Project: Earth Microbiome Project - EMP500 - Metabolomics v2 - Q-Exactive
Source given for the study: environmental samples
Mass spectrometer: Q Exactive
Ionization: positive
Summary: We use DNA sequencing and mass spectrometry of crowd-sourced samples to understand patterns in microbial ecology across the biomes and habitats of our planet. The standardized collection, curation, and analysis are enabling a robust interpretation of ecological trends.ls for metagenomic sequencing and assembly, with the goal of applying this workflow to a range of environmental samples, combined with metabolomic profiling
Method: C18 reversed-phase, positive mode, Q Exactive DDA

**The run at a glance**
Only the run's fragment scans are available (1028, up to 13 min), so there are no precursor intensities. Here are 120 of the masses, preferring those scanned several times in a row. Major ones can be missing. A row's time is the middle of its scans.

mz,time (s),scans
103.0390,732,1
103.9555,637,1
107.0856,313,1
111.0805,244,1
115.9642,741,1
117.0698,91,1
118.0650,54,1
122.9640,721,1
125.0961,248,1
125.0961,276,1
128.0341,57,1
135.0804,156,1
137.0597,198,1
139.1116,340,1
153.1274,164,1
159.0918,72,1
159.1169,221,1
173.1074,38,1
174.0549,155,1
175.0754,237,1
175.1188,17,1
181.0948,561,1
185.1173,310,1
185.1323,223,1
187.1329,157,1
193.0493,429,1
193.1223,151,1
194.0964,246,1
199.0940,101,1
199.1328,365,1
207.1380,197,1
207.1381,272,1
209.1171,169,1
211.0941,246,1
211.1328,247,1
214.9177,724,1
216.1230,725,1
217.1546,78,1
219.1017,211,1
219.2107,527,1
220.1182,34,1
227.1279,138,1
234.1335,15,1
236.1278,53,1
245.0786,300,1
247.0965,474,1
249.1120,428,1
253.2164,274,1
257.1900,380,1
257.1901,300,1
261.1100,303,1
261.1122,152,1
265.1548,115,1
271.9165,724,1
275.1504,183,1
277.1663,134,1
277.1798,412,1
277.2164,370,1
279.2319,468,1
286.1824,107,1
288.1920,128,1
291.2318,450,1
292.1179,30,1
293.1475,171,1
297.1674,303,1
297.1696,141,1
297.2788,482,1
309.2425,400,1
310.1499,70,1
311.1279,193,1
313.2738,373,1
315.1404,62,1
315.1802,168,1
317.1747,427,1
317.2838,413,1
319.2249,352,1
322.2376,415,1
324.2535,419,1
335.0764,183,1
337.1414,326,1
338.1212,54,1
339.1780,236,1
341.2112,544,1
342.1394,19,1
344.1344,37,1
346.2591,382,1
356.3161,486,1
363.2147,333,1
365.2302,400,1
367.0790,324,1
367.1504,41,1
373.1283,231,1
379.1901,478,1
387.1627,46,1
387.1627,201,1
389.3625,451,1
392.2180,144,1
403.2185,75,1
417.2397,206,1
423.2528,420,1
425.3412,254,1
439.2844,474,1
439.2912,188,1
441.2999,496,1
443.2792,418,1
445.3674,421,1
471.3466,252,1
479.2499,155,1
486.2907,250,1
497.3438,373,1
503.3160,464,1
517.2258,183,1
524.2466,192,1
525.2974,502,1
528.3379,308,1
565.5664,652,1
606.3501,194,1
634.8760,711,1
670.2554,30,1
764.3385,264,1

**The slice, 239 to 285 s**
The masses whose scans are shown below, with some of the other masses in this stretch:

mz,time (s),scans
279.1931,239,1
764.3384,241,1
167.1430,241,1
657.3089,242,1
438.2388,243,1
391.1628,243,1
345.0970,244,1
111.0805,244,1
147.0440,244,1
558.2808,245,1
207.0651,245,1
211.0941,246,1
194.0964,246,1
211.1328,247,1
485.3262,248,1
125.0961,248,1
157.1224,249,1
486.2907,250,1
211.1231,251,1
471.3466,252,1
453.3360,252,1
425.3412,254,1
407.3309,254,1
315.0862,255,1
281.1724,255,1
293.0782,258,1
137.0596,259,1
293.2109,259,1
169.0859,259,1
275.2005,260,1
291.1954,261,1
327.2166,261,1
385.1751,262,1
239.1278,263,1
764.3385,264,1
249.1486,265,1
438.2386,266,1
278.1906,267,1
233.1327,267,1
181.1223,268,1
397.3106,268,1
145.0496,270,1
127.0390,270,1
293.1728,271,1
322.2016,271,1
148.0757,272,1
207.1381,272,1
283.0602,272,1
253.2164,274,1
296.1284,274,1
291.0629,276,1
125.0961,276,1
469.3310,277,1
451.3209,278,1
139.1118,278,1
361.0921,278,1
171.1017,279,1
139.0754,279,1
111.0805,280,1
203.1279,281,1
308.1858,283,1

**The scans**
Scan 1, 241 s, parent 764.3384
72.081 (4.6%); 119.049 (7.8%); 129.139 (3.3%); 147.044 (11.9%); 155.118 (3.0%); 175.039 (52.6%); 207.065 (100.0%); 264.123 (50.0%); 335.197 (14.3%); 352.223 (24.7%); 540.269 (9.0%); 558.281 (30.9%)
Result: Ion C40H50N3O12+, likely [M+H]+ of C40H49N3O12; structure open. Estimated probability 0.95.
Possible structures for C40H49N3O12 [M+H]+ (probability):
COc1cc(C=CC(=O)NCCCCN(CCCNC(=O)C=Cc2cc(OC)c(O)c(OC)c2)C(=O)C=Cc2cc(OC)c(O)c(OC)c2)cc(OC)c1O (in silico) 0.19
none of these 0.81
Peak formulas, by exact mass:
72.081 = C4H10N+
119.049 = C8H7O+
147.044 = C9H7O2+
175.039 = C10H7O3+
207.065 = C11H11O4+
264.123 = C14H18NO4+
335.197 = C18H27N2O4+
352.223 = C18H30N3O4+
540.269 = C29H38N3O7+
558.281 = C29H40N3O8+

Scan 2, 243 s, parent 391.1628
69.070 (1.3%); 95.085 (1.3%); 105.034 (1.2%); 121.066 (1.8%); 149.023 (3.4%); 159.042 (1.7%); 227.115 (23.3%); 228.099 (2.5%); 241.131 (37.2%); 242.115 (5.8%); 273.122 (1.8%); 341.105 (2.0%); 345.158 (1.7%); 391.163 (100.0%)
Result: Ion C21H24N2NaO4+, likely [M+Na]+ of C21H24N2O4; structure open. Estimated probability 0.97.
Possible structures for C21H24N2O4 [M+Na]+ (probability):
O=C(Cc1ccccc1)NCCCCC(NC(=O)c1ccccc1)C(=O)O (in silico) 0.15
none of these 0.85
Peak formulas, by exact mass:
121.066 = C8H9O+
149.023 = C8H5O3+
159.042 = C8H8NaO2+
227.115 = C12H16N2NaO+
228.099 = C12H15NNaO2+
241.131 = C13H18N2NaO+
242.115 = C13H17NNaO2+
273.122 = C13H18N2NaO3+
345.158 = C20H22N2NaO2+
391.163 = precursor

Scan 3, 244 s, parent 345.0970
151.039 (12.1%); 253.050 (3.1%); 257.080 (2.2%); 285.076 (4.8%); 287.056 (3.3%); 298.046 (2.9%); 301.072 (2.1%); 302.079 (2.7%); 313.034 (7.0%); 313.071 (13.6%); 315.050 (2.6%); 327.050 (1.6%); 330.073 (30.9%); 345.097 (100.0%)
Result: Ion C18H17O7+, likely [M+H]+ of C18H16O7; structure open. Estimated probability 0.86. Class: Flavonoids.
Peak formulas, by exact mass:
151.039 = C8H7O3+
253.050 = C15H9O4+
257.080 = C15H13O4+
285.076 = C16H13O5+
287.056 = C15H11O6+
301.072 = C16H13O6+
313.071 = C17H13O6+
315.050 = C16H11O7+
330.073 = C17H14O7+•
345.097 = precursor

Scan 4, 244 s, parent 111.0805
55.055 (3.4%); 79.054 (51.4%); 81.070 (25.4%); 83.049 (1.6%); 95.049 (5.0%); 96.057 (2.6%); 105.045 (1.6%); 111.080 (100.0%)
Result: Ion formula C7H11O+; adduct and structure open. Estimated probability 1.00.
Peak formulas, by exact mass:
55.055 = C4H7+
79.054 = C6H7+
81.070 = C6H9+
95.049 = C6H7O+
111.080 = precursor

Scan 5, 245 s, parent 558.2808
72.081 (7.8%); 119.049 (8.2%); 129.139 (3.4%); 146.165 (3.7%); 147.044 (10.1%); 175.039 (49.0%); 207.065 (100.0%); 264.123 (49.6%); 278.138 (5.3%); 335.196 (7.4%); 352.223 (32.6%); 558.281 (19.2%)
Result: [M+H]+ of C29H39N3O8; a weak lead is N(1),N(8)-bis(sinapoyl)-spermidine, COc1cc(C=CC(=O)NCCCCNCCCNC(=O)C=Cc2cc(OC)c(O)c(OC)c2)cc(OC)c1O or something close to it. Estimated probability 0.51.
Possible structures for C29H39N3O8 [M+H]+ (probability):
N(1),N(8)-bis(sinapoyl)-spermidine, COc1cc(C=CC(=O)NCCCCNCCCNC(=O)C=Cc2cc(OC)c(O)c(OC)c2)cc(OC)c1O 0.33
COc1cc(C=CC(=O)NCCCCN(CCCN)C(=O)C=Cc2cc(OC)c(O)c(OC)c2)cc(OC)c1O 0.11
COc1cc(C=CC(=O)NCCCN(CCCCN)C(=O)C=Cc2cc(OC)c(O)c(OC)c2)cc(OC)c1O 0.09
none of these 0.47
Peak formulas, by exact mass:
72.081 = C4H10N+
119.049 = C8H7O+
147.044 = C9H7O2+
175.039 = C10H7O3+
207.065 = C11H11O4+
264.123 = C14H18NO4+
278.138 = C15H20NO4+
335.196 = C18H27N2O4+
352.223 = C18H30N3O4+
558.281 = precursor

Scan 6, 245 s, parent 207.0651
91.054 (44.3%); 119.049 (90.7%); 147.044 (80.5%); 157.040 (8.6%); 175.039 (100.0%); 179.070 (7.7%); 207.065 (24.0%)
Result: Ion formula C11H11O4+; adduct and structure open. Estimated probability 1.00. Class: Cinnamic acids and derivatives.
Peak formulas, by exact mass:
91.054 = C7H7+
119.049 = C8H7O+
147.044 = C9H7O2+
175.039 = C10H7O3+
179.070 = C10H11O3+
207.065 = precursor

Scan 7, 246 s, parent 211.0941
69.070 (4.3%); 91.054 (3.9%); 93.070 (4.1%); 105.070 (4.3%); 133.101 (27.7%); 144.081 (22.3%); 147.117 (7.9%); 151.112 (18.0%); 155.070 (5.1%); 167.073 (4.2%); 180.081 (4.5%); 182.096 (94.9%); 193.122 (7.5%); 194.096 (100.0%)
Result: Ion formula probably C9H16NaO4+. This spectrum alone may not be enough to confirm it. Much of the strong signal is not assigned to this ion.

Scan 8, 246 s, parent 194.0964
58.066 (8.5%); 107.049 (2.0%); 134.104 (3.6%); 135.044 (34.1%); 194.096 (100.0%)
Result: Low-mass fragments fit 58.066 C3H8N+. Formula: undetermined. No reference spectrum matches.

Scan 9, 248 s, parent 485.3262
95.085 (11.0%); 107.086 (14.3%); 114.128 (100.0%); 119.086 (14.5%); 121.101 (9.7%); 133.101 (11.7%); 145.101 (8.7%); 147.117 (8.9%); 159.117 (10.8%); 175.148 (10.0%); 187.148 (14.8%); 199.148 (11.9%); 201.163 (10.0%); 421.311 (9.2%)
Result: Ion formula probably C30H45O5+. Much of the strong signal is not assigned to this ion.

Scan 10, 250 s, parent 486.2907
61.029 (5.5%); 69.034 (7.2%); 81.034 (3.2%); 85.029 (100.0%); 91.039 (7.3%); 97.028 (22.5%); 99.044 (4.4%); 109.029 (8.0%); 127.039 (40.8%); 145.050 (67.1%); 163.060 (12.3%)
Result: [M+NH4]+ of C21H40O11; a weak lead is CCCCCCCCCOC1OC(CO)C(OC2OC(CO)C(O)C(O)C2O)C(O)C1O or something close to it. Estimated probability 0.51.
Possible structures for C21H40O11 [M+NH4]+ (probability):
CCCCCCCCCOC1OC(CO)C(OC2OC(CO)C(O)C(O)C2O)C(O)C1O 0.14
none of these 0.86
Peak formulas, by exact mass:
61.029 = C2H5O2+
69.034 = C4H5O+
85.029 = C4H5O2+
91.039 = C3H7O3+
97.028 = C5H5O2+
99.044 = C5H7O2+
109.029 = C6H5O2+
127.039 = C6H7O3+
145.050 = C6H9O4+
163.060 = C6H11O5+

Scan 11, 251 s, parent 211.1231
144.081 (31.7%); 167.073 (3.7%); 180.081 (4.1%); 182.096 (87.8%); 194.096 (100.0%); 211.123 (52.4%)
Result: Ion C14H15N2+, likely [M+H]+ of C14H14N2; structure open. Estimated probability 0.95.
Possible structures for C14H14N2 [M+H]+ (probability):
C=C1CCC2NCC13C2=Nc1ccccc13 0.21
3,5,6,11-tetrahydro-2H-indolizino[8,7-b]indole, C1=C2c3[nH]c4ccccc4c3CCN2CC1 0.08
none of these 0.71
Peak formulas, by exact mass:
144.081 = C10H10N+
180.081 = C13H10N+
182.096 = C13H12N+
194.096 = C14H12N+
211.123 = precursor

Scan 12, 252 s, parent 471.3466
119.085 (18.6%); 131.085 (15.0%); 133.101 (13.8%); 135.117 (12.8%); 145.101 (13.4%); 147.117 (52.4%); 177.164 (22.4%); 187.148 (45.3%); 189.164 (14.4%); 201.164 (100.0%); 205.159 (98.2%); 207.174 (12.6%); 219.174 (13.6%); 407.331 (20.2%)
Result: Ion formula C30H47O4+; adduct and structure open. Estimated probability 1.00. Class: Prenol lipids.
Peak formulas, by exact mass:
119.085 = C9H11+
131.085 = C10H11+
133.101 = C10H13+
135.117 = C10H15+
145.101 = C11H13+
147.117 = C11H15+
177.164 = C13H21+
187.148 = C14H19+
189.164 = C14H21+
201.164 = C15H21+
205.159 = C14H21O+
207.174 = C14H23O+
219.174 = C15H23O+
407.331 = C29H43O+

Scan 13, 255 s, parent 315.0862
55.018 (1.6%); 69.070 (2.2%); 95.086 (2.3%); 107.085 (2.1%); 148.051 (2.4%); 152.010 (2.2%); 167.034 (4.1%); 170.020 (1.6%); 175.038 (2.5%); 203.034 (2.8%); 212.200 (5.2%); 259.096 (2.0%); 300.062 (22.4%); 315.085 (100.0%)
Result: Ion C17H15O6+, likely [M+H]+ of C17H14O6; structure open. Estimated probability 0.97.
Peak formulas, by exact mass:
55.018 = C3H3O+
69.070 = C5H9+
148.051 = C9H8O2+•
152.010 = C7H4O4+•
167.034 = C8H7O4+
175.038 = C10H7O3+
203.034 = C11H7O4+
259.096 = C15H15O4+
300.062 = C16H12O6+•
315.085 = precursor

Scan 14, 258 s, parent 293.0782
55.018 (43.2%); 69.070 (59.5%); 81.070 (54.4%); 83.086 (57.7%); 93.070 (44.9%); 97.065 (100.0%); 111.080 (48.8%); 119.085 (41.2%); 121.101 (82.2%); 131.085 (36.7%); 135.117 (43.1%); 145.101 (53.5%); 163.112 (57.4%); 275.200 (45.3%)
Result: Ion formula C16H14NaO4+; adduct and structure open. This ion alone may not settle the call.

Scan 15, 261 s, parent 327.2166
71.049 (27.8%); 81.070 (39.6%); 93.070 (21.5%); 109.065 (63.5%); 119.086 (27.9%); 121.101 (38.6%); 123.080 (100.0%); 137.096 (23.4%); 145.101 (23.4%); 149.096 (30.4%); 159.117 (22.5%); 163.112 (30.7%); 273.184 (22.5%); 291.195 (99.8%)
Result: Ion formula C18H31O5+; adduct and structure open. Estimated probability 0.98.
Peak formulas, by exact mass:
71.049 = C4H7O+
81.070 = C6H9+
93.070 = C7H9+
109.065 = C7H9O+
119.086 = C9H11+
121.101 = C9H13+
123.080 = C8H11O+
137.096 = C9H13O+
145.101 = C11H13+
149.096 = C10H13O+
159.117 = C12H15+
163.112 = C11H15O+
273.184 = C18H25O2+
291.195 = C18H27O3+

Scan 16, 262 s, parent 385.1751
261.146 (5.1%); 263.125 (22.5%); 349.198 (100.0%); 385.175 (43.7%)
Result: Ion formula probably C21H25N2O5+. This ion alone may not settle the call. Much of the strong signal is not assigned to this ion.

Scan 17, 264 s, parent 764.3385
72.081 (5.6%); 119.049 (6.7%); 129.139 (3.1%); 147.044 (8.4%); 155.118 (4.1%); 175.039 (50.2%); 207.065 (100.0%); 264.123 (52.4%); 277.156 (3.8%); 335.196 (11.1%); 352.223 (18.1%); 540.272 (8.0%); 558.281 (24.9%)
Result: Ion C40H50N3O12+, likely [M+H]+ of C40H49N3O12; structure open. Estimated probability 0.94. Class: Cinnamic acids and derivatives.
Possible structures for C40H49N3O12 [M+H]+ (probability):
COc1cc(C=CC(=O)NCCCCN(CCCNC(=O)C=Cc2cc(OC)c(O)c(OC)c2)C(=O)C=Cc2cc(OC)c(O)c(OC)c2)cc(OC)c1O (in silico) 0.19
none of these 0.81
Peak formulas, by exact mass:
72.081 = C4H10N+
119.049 = C8H7O+
147.044 = C9H7O2+
155.118 = C8H15N2O+
175.039 = C10H7O3+
207.065 = C11H11O4+
264.123 = C14H18NO4+
335.196 = C18H27N2O4+
352.223 = C18H30N3O4+
558.281 = C29H40N3O8+

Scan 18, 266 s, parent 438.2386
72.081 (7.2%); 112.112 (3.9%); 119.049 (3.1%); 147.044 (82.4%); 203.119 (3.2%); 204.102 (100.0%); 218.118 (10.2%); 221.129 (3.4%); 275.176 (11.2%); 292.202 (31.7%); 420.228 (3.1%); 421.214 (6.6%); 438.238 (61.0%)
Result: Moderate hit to Dicoumaroyl Spermidine, O=C(C=Cc1ccc(O)cc1)NCCCCNCCCNC(=O)C=Cc1ccc(O)cc1; C25H31N3O4 as [M+H]+. The formula is firmer than the structure. Compound class: Benzene and substituted derivatives.
Peak formulas, by exact mass:
72.081 = C4H10N+
119.049 = C8H7O+
147.044 = C9H7O2+
203.119 = C12H15N2O+
204.102 = C12H14NO2+
221.129 = C12H17N2O2+
275.176 = C16H23N2O2+
292.202 = C16H26N3O2+
420.228 = C25H30N3O3+
438.238 = precursor

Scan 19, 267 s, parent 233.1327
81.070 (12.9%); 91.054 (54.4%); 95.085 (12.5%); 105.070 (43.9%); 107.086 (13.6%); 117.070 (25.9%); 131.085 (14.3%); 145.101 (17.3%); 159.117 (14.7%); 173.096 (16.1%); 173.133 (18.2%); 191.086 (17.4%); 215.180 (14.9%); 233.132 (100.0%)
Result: Ion formula probably C18H17+. Estimated probability 0.55.
Peak formulas, by exact mass:
81.070 = C6H9+
91.054 = C7H7+
95.085 = C7H11+
105.070 = C8H9+
107.086 = C8H11+
117.070 = C9H9+
131.085 = C10H11+
145.101 = C11H13+
191.086 = C15H11+
233.132 = precursor

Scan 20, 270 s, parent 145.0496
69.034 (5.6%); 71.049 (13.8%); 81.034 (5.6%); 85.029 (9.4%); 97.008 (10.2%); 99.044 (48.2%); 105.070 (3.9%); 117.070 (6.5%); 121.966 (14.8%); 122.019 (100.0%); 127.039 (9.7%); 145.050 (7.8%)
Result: Ion formula C6H9O4+; adduct and structure open. Much of the strong signal is not assigned to this ion.

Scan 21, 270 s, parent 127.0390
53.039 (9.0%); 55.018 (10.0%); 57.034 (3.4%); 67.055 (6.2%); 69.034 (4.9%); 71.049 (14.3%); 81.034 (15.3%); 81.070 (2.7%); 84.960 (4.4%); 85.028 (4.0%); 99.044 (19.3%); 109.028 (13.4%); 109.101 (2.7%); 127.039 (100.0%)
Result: Ion formula C6H7O3+; adduct and structure open. Estimated probability 1.00.
Peak formulas, by exact mass:
53.039 = C4H5+
55.018 = C3H3O+
57.034 = C3H5O+
69.034 = C4H5O+
71.049 = C4H7O+
81.034 = C5H5O+
85.028 = C4H5O2+
99.044 = C5H7O2+
109.028 = C6H5O2+
127.039 = precursor

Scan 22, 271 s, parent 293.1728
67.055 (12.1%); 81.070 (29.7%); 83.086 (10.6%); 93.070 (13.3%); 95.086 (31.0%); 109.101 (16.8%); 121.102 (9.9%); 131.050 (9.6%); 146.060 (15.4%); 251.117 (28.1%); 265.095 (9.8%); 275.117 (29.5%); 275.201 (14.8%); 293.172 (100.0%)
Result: Ion formula probably C15H26NaO4+. This ion alone may not settle the call. Estimated probability 0.75.
Peak formulas, by exact mass:
67.055 = C5H7+
81.070 = C6H9+
83.086 = C6H11+
93.070 = C7H9+
95.086 = C7H11+
109.101 = C8H13+
121.102 = C9H13+
131.050 = C9H7O+
293.172 = precursor

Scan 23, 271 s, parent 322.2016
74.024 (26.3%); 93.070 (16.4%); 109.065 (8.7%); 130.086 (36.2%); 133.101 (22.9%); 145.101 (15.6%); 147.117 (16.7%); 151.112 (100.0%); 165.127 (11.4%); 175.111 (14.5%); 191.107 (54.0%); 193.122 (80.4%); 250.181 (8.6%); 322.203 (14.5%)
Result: Ion formula C18H28NO4+; adduct and structure open. Estimated probability 0.99.
Peak formulas, by exact mass:
74.024 = C2H4NO2+
93.070 = C7H9+
109.065 = C7H9O+
130.086 = C6H12NO2+
133.101 = C10H13+
145.101 = C11H13+
147.117 = C11H15+
151.112 = C10H15O+
165.127 = C11H17O+
175.111 = C12H15O+
191.107 = C12H15O2+
193.122 = C12H17O2+
250.181 = C15H24NO2+
322.203 = precursor

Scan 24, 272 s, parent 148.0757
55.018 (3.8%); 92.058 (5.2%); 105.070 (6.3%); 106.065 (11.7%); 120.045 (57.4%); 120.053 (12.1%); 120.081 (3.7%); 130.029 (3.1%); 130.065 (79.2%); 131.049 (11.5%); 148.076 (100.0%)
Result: Ion formula C9H10NO+; adduct and structure open. Estimated probability 1.00.
Peak formulas, by exact mass:
55.018 = C3H3O+
105.070 = C8H9+
106.065 = C7H8N+
120.045 = C7H6NO+
120.081 = C8H10N+
130.065 = C9H8N+
131.049 = C9H7O+
148.076 = precursor

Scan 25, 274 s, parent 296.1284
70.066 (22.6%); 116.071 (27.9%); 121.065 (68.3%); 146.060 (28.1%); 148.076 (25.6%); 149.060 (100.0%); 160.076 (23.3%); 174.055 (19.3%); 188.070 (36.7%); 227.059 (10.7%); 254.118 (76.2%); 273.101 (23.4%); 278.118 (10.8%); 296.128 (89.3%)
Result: Ion formula C18H18NO3+; adduct and structure open. Estimated probability 0.96.
Peak formulas, by exact mass:
70.066 = C4H8N+
116.071 = C5H10NO2+
121.065 = C8H9O+
146.060 = C9H8NO+
148.076 = C9H10NO+
149.060 = C9H9O2+
160.076 = C10H10NO+
174.055 = C10H8NO2+
188.070 = C11H10NO2+
254.118 = C16H16NO2+
278.118 = C18H16NO2+
296.128 = precursor

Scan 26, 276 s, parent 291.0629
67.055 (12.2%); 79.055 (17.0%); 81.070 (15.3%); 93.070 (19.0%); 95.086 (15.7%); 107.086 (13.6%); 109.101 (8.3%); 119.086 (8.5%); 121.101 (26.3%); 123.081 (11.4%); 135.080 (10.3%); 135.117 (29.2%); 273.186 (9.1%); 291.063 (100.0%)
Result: Ion formula C16H12NaO4+; adduct and structure open. This ion alone may not settle the call.

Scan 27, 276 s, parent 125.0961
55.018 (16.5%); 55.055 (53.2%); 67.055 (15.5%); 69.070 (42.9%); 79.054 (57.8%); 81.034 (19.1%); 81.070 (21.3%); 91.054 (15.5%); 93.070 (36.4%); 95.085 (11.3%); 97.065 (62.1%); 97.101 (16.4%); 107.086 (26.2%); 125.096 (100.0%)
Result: Ion formula C8H13O+; adduct and structure open. Estimated probability 1.00.
Peak formulas, by exact mass:
55.018 = C3H3O+
55.055 = C4H7+
67.055 = C5H7+
69.070 = C5H9+
79.054 = C6H7+
81.034 = C5H5O+
81.070 = C6H9+
91.054 = C7H7+
93.070 = C7H9+
95.085 = C7H11+
97.065 = C6H9O+
97.101 = C7H13+
107.086 = C8H11+
125.096 = precursor

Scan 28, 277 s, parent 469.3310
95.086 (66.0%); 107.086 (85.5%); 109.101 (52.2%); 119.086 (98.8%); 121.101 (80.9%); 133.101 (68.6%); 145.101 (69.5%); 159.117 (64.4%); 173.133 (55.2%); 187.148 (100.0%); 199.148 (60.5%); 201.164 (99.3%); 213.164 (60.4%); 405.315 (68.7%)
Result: Ion C30H45O4+, likely [M+H]+ of C30H44O4; structure open. Estimated probability 0.80. Class: Prenol lipids.
Possible structures for C30H44O4 [M+H]+ (probability):
CC1(C(=O)O)CCC2(C)CCC3(C)C(=C2C1)CC(=O)C1C2(C)CCC(=O)C(C)(C)C2CCC13C 0.07
CC1(C)CCC23CCC4(C)C(CCC5C6(C)CC(=O)C(=O)C(C)(C)C6CCC54C)C2C1OC3=O 0.03
none of these 0.90
Peak formulas, by exact mass:
95.086 = C7H11+
107.086 = C8H11+
109.101 = C8H13+
119.086 = C9H11+
121.101 = C9H13+
133.101 = C10H13+
145.101 = C11H13+
159.117 = C12H15+
173.133 = C13H17+
187.148 = C14H19+
199.148 = C15H19+
201.164 = C15H21+
213.164 = C16H21+
405.315 = C29H41O+

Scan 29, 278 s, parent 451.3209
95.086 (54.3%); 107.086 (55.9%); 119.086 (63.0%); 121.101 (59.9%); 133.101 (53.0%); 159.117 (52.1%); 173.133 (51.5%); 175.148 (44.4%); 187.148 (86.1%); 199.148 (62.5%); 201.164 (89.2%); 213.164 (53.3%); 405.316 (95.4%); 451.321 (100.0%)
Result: Comes out with scan 28, and together they fit one molecule, C30H44O4, as [M+H]+ there and [M+H-H2O]+ here. The ion is then C30H43O3+.
Peak formulas, by exact mass:
95.086 = C7H11+
107.086 = C8H11+
119.086 = C9H11+
121.101 = C9H13+
133.101 = C10H13+
159.117 = C12H15+
173.133 = C13H17+
175.148 = C13H19+
187.148 = C14H19+
199.148 = C15H19+
201.164 = C15H21+
213.164 = C16H21+
405.316 = C29H41O+
451.321 = precursor

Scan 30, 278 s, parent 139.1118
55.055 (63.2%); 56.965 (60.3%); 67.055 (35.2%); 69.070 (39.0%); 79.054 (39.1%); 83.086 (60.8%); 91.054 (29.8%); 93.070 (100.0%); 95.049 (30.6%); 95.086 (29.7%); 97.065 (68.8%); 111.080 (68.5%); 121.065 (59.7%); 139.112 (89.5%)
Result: Ion formula C9H15O+; adduct and structure open. Estimated probability 1.00.
Peak formulas, by exact mass:
55.055 = C4H7+
67.055 = C5H7+
69.070 = C5H9+
79.054 = C6H7+
83.086 = C6H11+
91.054 = C7H7+
93.070 = C7H9+
95.049 = C6H7O+
95.086 = C7H11+
97.065 = C6H9O+
111.080 = C7H11O+
139.112 = precursor

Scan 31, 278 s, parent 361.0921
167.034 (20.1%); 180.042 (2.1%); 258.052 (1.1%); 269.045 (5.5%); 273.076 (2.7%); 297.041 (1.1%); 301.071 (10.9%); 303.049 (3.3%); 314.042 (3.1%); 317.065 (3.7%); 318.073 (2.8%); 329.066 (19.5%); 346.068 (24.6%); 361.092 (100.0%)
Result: Ion C18H17O8+, likely [M+H]+ of C18H16O8; structure open. Estimated probability 0.97.
Peak formulas, by exact mass:
167.034 = C8H7O4+
269.045 = C15H9O5+
273.076 = C15H13O5+
301.071 = C16H13O6+
303.049 = C15H11O7+
314.042 = C16H10O7+•
317.065 = C16H13O7+
318.073 = C16H14O7+•
329.066 = C17H13O7+
346.068 = C17H14O8+•
361.092 = precursor

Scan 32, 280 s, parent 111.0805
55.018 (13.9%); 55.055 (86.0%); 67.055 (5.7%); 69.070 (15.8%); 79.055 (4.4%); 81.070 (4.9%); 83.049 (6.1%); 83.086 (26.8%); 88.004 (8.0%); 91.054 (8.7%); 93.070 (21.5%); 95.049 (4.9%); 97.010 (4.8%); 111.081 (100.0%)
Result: Ion formula C7H11O+; adduct and structure open. Estimated probability 1.00.
Possible structures for C7H12O2 [M+H-H2O]+ (probability):
2-heptenoic acid, CCCCC=CC(=O)O 0.13
5-propyloxolan-2-one, CCCC1CCC(=O)O1 0.06
none of these 0.81
Peak formulas, by exact mass:
55.018 = C3H3O+
55.055 = C4H7+
67.055 = C5H7+
69.070 = C5H9+
79.055 = C6H7+
81.070 = C6H9+
83.049 = C5H7O+
83.086 = C6H11+
93.070 = C7H9+
95.049 = C6H7O+
111.081 = precursor

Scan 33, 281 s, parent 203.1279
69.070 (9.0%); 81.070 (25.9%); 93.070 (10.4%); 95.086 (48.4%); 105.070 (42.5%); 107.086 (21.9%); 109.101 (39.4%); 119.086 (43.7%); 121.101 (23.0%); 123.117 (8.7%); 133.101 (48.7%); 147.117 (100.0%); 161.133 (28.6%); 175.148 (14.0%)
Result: Ion C10H19O4+, likely [M+H]+ of C10H18O4; structure open. Estimated probability 0.82.
Peak formulas, by exact mass:
69.070 = C5H9+
81.070 = C6H9+
93.070 = C7H9+
95.086 = C7H11+
105.070 = C8H9+
107.086 = C8H11+
109.101 = C8H13+
119.086 = C9H11+
121.101 = C9H13+
123.117 = C9H15+

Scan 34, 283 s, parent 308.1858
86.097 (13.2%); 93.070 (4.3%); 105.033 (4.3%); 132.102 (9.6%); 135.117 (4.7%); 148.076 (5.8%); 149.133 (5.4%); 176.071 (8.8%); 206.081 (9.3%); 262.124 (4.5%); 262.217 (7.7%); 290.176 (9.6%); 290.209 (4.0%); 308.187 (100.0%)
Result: Ion formula C17H26NO4+; adduct and structure open. Estimated probability 0.97.
Possible structures for C17H25NO4 [M+H]+ (probability):
5-(decanoylamino)-2-hydroxybenzoic acid, CCCCCCCCCC(=O)Nc1ccc(O)c(C(=O)O)c1 0.06
Cordypyridone D, COn1ccc2c(c1=O)C1C(C)C(O)C(C)CC1(C)C(C)O2 0.05
C#CCCCCC(=O)N(C(=O)C1CC1)C(C(=O)O)C(C)CC (in silico) 0.03
none of these 0.86
Peak formulas, by exact mass:
86.097 = C5H12N+
93.070 = C7H9+
105.033 = C7H5O+
132.102 = C6H14NO2+
135.117 = C10H15+
148.076 = C9H10NO+
149.133 = C11H17+
176.071 = C10H10NO2+
206.081 = C11H12NO3+
290.176 = C17H24NO3+
308.187 = precursor

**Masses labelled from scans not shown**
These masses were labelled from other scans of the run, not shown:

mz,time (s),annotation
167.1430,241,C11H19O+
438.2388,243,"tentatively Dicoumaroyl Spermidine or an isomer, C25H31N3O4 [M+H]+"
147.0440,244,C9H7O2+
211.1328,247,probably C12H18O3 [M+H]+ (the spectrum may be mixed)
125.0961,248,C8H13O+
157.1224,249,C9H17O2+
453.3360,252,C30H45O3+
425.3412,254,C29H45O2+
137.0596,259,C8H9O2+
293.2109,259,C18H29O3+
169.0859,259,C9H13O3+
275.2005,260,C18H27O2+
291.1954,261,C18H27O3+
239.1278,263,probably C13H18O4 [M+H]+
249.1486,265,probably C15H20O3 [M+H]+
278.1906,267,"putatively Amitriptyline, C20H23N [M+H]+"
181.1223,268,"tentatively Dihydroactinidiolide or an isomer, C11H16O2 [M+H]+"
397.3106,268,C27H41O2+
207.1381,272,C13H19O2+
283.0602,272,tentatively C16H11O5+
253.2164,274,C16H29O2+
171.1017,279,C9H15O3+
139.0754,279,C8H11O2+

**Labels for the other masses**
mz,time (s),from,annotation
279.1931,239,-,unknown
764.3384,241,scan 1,probably C40H49N3O12 [M+H]+
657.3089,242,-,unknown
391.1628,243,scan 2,probably C21H24N2O4 [M+Na]+
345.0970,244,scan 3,probably C18H16O7 [M+H]+
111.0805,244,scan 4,C7H11O+
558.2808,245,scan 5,"tentatively N(1),N(8)-bis(sinapoyl)-spermidine or an isomer, C29H39N3O8 [M+H]+"
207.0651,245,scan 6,C11H11O4+
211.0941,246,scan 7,tentatively C9H16NaO4+ (the spectrum may be mixed)
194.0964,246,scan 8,unknown
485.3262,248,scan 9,tentatively C30H45O5+ (the spectrum may be mixed)
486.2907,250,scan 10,"tentatively CCCCCCCCCOC1OC(CO)C(OC2OC(CO)C(O)C(O)C2O)C(O)C1O or an isomer, C21H40O11 [M+NH4]+"
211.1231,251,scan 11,probably C14H14N2 [M+H]+
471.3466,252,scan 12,C30H47O4+
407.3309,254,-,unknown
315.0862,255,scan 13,probably C17H14O6 [M+H]+
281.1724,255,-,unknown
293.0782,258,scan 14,probably C16H14NaO4+
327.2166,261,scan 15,C18H31O5+
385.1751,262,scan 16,tentatively C21H25N2O5+ (the spectrum may be mixed)
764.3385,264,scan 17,probably C40H49N3O12 [M+H]+
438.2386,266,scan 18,"tentatively Dicoumaroyl Spermidine or an isomer, C25H31N3O4 [M+H]+"
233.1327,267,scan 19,tentatively C18H17+
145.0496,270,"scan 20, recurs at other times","probably C6H9O4+ (the spectrum may be mixed) (perhaps background, or a peak's tail)"
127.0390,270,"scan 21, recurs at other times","C6H7O3+ (perhaps background, or a peak's tail)"
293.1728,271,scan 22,tentatively C15H26NaO4+
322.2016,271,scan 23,C18H28NO4+
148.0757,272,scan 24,C9H10NO+
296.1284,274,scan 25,C18H18NO3+
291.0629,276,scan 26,probably C16H12NaO4+
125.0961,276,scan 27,C8H13O+
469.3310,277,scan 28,probably C30H44O4 [M+H]+
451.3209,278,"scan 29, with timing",probably [M+H-H2O]+ of the molecule that gives 469.3310 (C30H44O4)
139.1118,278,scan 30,C9H15O+
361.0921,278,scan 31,probably C18H16O8 [M+H]+
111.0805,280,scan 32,C7H11O+
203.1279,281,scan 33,probably C10H18O4 [M+H]+
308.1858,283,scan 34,C17H26NO4+

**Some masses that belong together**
- At 277 s, 2 masses probably come from one molecule, C30H44O4: 469.3310 [M+H]+ and 451.3209 [M+H-H2O]+.